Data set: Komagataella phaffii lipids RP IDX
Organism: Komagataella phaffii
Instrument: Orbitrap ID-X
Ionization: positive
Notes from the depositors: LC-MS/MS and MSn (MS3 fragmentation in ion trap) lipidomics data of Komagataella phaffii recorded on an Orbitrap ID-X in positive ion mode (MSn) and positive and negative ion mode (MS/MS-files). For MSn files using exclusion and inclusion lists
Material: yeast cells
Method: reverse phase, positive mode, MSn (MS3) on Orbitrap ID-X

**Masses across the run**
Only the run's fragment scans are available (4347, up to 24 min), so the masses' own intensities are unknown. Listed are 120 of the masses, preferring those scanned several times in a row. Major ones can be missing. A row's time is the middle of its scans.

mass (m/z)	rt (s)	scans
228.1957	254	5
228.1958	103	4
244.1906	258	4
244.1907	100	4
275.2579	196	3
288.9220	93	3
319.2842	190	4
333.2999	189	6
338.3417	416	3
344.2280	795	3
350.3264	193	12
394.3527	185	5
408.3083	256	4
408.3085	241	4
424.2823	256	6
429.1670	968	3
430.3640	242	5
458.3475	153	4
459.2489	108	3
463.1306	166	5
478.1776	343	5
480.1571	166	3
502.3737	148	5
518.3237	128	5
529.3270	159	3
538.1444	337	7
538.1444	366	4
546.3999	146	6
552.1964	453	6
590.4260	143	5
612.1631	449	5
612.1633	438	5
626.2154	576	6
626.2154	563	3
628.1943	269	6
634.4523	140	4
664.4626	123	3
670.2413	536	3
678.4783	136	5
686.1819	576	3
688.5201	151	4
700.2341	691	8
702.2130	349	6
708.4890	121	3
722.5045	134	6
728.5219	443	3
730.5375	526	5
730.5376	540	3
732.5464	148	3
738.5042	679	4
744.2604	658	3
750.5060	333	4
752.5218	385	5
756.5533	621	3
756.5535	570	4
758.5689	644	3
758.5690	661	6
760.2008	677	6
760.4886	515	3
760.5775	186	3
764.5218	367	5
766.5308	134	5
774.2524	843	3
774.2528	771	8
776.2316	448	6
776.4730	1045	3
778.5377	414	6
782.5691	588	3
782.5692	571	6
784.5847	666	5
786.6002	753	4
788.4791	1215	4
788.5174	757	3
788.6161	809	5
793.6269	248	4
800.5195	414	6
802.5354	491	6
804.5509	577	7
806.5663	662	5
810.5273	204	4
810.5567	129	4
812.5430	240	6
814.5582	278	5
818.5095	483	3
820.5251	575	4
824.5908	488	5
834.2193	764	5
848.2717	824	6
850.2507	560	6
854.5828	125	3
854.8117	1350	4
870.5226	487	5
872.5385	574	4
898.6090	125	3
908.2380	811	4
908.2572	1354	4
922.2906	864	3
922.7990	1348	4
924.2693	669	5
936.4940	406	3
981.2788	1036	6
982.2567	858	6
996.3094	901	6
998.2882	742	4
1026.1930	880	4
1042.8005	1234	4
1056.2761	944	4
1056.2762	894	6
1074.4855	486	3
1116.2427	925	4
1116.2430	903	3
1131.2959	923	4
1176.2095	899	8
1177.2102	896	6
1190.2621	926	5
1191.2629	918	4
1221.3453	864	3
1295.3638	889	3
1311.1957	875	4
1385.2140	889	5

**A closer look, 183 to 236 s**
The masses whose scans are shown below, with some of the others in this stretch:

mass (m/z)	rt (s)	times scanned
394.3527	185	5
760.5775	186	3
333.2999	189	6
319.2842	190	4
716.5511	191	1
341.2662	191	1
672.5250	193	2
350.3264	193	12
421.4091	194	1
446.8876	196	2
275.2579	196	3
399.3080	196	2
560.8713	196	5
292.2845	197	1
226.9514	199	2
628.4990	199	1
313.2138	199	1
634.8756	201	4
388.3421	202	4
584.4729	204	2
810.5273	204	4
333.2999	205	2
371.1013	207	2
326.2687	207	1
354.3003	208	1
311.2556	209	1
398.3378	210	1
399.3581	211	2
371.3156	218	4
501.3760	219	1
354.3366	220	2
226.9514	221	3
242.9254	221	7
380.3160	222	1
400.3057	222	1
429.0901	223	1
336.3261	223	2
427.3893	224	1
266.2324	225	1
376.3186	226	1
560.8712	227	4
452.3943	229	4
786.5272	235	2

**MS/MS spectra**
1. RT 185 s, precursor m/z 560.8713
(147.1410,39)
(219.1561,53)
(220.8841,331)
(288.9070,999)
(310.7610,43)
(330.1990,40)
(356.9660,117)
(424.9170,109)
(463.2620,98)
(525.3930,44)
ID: Reads as inorganic or metal-containing ion.

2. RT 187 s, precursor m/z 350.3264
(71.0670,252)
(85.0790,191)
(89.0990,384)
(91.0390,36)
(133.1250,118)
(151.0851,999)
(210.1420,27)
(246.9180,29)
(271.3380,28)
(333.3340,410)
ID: The ion is C19H44NO4+. A better scan would help confirm this. Much of the strong signal is not assigned to this ion.

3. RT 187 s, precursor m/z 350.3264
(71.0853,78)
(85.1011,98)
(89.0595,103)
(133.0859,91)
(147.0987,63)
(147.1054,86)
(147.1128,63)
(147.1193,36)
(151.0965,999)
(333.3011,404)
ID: [M+NH4]+ of C19H40O4; a weak lead is 2-[2-(2-tridecoxyethoxy)ethoxy]ethanol, CCCCCCCCCCCCCOCCOCCOCCO or something close to it. Class: Organooxygen compounds. A better scan would help confirm this.
Fragment ions: 71.0853: C5H11+ | 85.1011: C6H13+ | 151.0965: C6H15O4+ loss of C13H29N

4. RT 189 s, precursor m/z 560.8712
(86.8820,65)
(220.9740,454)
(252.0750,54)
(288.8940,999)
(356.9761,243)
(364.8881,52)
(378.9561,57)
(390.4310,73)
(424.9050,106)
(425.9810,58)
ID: Reads as inorganic or metal-containing ion.

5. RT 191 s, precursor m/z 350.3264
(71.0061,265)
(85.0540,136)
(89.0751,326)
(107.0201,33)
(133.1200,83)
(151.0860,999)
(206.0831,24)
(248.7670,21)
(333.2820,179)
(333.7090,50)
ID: The ion is C19H44NO4+. A better scan would help confirm this. Much of the strong signal is not assigned to this ion.

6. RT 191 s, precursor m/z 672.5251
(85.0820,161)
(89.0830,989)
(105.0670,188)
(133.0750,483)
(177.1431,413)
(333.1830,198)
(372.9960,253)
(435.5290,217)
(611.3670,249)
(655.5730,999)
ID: The ion is C34H74NO11+. A better scan would help confirm this. Much of the strong signal is not assigned to this ion.

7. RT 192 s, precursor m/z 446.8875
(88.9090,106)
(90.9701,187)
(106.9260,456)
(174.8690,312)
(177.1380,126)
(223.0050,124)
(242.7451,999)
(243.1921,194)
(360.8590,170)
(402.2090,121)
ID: Reads as inorganic or metal-containing ion.

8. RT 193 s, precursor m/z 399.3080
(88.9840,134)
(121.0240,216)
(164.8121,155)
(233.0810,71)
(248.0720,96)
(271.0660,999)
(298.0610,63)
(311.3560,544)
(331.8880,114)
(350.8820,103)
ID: The ion is C21H44NaO5+. Another ion of the same compound would help confirm this. Much of the strong signal is not assigned to this ion.

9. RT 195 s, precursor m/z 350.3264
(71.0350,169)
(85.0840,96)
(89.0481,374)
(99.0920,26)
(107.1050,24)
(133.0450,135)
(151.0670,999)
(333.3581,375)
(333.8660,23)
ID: The ion is C19H44NO4+. A better scan would help confirm this. Much of the strong signal is not assigned to this ion.

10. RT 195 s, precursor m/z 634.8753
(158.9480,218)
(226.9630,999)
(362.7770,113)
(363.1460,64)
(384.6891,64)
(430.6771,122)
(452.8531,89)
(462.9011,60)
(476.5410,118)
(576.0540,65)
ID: Reads as salt cluster ion.

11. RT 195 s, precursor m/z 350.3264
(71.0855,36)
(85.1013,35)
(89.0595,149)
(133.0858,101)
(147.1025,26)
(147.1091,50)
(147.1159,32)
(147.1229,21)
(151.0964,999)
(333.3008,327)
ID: Likely formula C19H40O4 ([M+NH4]+, ion C19H44NO4+). Class: Organooxygen compounds.
Candidates for C19H40O4 [M+NH4]+, with the chance of each: 2-[2-(2-tridecoxyethoxy)ethoxy]ethanol, CCCCCCCCCCCCCOCCOCCOCCO (0.50) | none of these (0.50)
Fragment ions: 151.0964: C6H15O4+ loss of C13H29N

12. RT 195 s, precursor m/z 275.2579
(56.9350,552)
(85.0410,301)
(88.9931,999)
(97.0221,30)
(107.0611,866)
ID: The ion is C16H35O3+. A better scan would help confirm this. Much of the strong signal is not assigned to this ion.

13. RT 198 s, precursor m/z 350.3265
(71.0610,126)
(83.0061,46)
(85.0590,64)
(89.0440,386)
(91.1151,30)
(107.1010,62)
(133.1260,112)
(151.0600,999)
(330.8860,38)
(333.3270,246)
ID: The ion is C19H44NO4+. A better scan would help confirm this. Much of the strong signal is not assigned to this ion.

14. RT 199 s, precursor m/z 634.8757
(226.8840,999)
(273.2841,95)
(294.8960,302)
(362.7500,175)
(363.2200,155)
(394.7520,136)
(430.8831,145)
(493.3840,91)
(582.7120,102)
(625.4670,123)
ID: Reads as salt cluster ion.

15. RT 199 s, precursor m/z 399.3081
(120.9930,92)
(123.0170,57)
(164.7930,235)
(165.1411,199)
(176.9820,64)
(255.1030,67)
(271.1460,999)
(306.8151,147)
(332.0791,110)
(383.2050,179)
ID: The ion is C21H44NaO5+. Another ion of the same compound would help confirm this. Much of the strong signal is not assigned to this ion.

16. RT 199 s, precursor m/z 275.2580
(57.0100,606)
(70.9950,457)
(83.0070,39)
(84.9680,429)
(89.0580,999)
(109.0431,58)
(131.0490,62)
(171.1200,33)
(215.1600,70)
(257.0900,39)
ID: The ion is C16H35O3+. A better scan would help confirm this. Much of the strong signal is not assigned to this ion.

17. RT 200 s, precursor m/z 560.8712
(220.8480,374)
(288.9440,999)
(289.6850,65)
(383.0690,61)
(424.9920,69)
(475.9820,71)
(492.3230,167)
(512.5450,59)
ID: Reads as inorganic or metal-containing ion.

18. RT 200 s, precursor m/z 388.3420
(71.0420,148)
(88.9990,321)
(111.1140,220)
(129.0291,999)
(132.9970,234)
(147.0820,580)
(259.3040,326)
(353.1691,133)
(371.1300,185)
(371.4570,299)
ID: Ion formula probably C22H46NO4+. Much of the strong signal is not assigned to this ion.

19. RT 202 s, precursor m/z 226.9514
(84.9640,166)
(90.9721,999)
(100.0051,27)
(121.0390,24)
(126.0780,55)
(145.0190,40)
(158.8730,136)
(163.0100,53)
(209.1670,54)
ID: Reads as salt cluster ion.

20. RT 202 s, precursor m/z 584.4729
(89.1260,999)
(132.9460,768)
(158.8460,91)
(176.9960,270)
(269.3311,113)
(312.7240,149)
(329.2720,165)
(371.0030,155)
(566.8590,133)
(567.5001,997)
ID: The ion is C30H66NO9+. A better scan would help confirm this. Much of the strong signal is not assigned to this ion.

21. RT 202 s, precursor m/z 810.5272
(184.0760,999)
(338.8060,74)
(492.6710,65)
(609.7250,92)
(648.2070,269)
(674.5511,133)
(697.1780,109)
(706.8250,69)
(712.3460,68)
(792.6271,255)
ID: Ion formula probably C44H77NO10P+. Class: Glycerophospholipids.
Fragment ions: 184.0760: C12H10NO+

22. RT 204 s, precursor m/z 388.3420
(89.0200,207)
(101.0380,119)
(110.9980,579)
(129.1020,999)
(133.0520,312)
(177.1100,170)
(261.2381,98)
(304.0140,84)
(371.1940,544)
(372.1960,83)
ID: Fragments with one fitting formula: 129.1020 C6H13N2O+, 101.0380 C8H5+. Formula: undetermined. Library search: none.

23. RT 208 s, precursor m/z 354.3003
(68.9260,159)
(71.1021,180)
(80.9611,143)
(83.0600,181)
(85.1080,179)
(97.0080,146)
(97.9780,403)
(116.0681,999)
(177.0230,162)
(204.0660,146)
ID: The ion is C21H40NO3+. A better scan would help confirm this.

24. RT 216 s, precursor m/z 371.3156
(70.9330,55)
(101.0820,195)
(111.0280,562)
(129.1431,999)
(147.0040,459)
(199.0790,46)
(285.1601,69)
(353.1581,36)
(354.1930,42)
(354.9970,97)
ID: The ion is C22H43O4+. A better scan would help confirm this. Much of the strong signal is not assigned to this ion.

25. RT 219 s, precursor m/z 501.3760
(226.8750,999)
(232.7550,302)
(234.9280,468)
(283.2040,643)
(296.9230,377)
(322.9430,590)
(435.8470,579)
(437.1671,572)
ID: The ion is C26H54NaO7+. Another ion of the same compound would help confirm this.

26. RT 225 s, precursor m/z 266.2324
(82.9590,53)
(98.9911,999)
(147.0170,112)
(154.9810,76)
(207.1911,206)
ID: Ion formula probably C13H32NO4+. Another ion of the same compound would help confirm this. Much of the strong signal is not assigned to this ion.

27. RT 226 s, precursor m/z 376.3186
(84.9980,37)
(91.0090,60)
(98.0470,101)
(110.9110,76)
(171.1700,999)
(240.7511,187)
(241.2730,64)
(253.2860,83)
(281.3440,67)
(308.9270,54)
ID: Ion formula probably C22H43NNaO2+. Another ion of the same compound would help confirm this.

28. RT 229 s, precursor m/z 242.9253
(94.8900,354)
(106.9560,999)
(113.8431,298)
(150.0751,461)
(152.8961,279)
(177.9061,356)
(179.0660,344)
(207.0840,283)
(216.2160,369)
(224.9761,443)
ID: Reads as inorganic or metal-containing ion.

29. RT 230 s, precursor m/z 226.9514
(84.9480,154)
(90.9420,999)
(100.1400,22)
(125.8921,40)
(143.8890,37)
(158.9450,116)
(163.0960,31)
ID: Reads as salt cluster ion.

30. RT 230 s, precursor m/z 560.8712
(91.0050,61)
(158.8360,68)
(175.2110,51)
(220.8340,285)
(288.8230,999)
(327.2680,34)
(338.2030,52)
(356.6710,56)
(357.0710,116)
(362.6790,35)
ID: Reads as inorganic or metal-containing ion.

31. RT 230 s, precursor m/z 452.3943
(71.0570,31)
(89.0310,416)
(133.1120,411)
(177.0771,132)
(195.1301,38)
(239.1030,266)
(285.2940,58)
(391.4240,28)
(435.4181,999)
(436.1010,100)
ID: The ion is C24H54NO6+. A better scan would help confirm this. Much of the strong signal is not assigned to this ion.

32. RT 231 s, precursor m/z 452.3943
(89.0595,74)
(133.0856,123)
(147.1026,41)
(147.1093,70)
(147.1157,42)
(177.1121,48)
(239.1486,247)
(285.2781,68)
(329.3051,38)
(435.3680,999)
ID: [M+NH4]+ of C24H50O6; a weak lead is CCCCCCCCCCCCCCOCCOCCOCCOCCOCCO or something close to it. Class: Organooxygen compounds.
Fragment ions: 147.1157: C11H15+ | 239.1486: C10H23O6+ | 435.3680: C24H51O6+ loss of NH3

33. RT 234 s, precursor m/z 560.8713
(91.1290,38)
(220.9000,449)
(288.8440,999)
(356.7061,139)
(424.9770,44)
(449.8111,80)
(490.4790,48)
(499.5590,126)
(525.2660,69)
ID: Reads as inorganic or metal-containing ion.

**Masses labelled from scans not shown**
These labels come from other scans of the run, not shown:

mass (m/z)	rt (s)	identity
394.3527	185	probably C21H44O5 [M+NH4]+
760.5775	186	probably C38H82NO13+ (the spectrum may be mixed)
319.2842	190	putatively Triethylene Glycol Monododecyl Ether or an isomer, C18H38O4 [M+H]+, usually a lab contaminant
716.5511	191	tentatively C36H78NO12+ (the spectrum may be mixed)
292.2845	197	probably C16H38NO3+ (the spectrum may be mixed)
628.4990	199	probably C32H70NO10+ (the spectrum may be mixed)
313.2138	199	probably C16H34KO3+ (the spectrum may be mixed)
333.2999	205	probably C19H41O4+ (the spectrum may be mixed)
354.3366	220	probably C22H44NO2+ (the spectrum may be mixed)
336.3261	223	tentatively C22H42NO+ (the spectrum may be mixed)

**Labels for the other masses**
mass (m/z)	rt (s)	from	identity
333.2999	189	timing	probably [M+H]+ of the molecule that gives 350.3264 (tentatively 2-[2-(2-tridecoxyethoxy)ethoxy]ethanol or an isomer), usually a lab contaminant
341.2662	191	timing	probably [M+Na]+ of the molecule that gives 319.2842 (putatively Triethylene Glycol Monododecyl Ether or an isomer), usually a lab contaminant
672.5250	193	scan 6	probably C34H74NO11+ (the spectrum may be mixed)
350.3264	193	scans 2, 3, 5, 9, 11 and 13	tentatively 2-[2-(2-tridecoxyethoxy)ethoxy]ethanol or an isomer, C19H40O4 [M+NH4]+, usually a lab contaminant
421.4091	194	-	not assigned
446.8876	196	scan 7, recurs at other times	probably an inorganic or metal-containing ion (perhaps background, or a peak's tail)
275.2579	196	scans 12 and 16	probably C16H35O3+ (the spectrum may be mixed)
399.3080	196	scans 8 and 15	probably C21H44NaO5+ (the spectrum may be mixed)
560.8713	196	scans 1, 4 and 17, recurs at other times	probably an inorganic or metal-containing ion (perhaps background, or a peak's tail)
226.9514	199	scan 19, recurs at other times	probably a salt cluster ion (perhaps background, or a peak's tail)
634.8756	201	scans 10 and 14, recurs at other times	probably a salt cluster ion (perhaps background, or a peak's tail)
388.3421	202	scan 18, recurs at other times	tentatively C22H46NO4+ (the spectrum may be mixed) (perhaps background, or a peak's tail)
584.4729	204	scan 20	probably C30H66NO9+ (the spectrum may be mixed)
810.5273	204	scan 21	tentatively C44H77NO10P+
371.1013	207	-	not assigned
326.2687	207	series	likely a PEG-type polymer or detergent, in a series with steps of C2H4O
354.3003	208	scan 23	probably C21H40NO3+
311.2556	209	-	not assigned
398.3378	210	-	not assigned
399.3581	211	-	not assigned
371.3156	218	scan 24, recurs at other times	probably C22H43O4+ (the spectrum may be mixed) (perhaps background, or a peak's tail)
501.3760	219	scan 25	probably C26H54NaO7+
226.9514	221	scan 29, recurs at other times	probably a salt cluster ion (perhaps background, or a peak's tail)
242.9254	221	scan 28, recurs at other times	probably an inorganic or metal-containing ion (perhaps background, or a peak's tail)
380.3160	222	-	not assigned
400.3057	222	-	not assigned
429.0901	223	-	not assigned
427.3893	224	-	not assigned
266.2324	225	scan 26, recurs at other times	tentatively C13H32NO4+ (the spectrum may be mixed) (perhaps background, or a peak's tail)
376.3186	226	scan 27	tentatively C22H43NNaO2+
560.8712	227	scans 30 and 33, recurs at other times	probably an inorganic or metal-containing ion (perhaps background, or a peak's tail)
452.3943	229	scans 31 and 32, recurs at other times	tentatively CCCCCCCCCCCCCCOCCOCCOCCOCCOCCO or an isomer, C24H50O6 [M+NH4]+, usually a lab contaminant (perhaps background, or a peak's tail)
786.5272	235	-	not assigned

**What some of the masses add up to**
- At 190 s, 2 masses probably come from one molecule, putatively Triethylene Glycol Monododecyl Ether or an isomer (C18H38O4), usually a lab contaminant: 319.2842 [M+H]+ and 341.2662 [M+Na]+.
- At 193 s, 2 masses probably come from one molecule, tentatively 2-[2-(2-tridecoxyethoxy)ethoxy]ethanol or an isomer (C19H40O4), usually a lab contaminant: 350.3264 [M+NH4]+ and 333.2999 [M+H]+.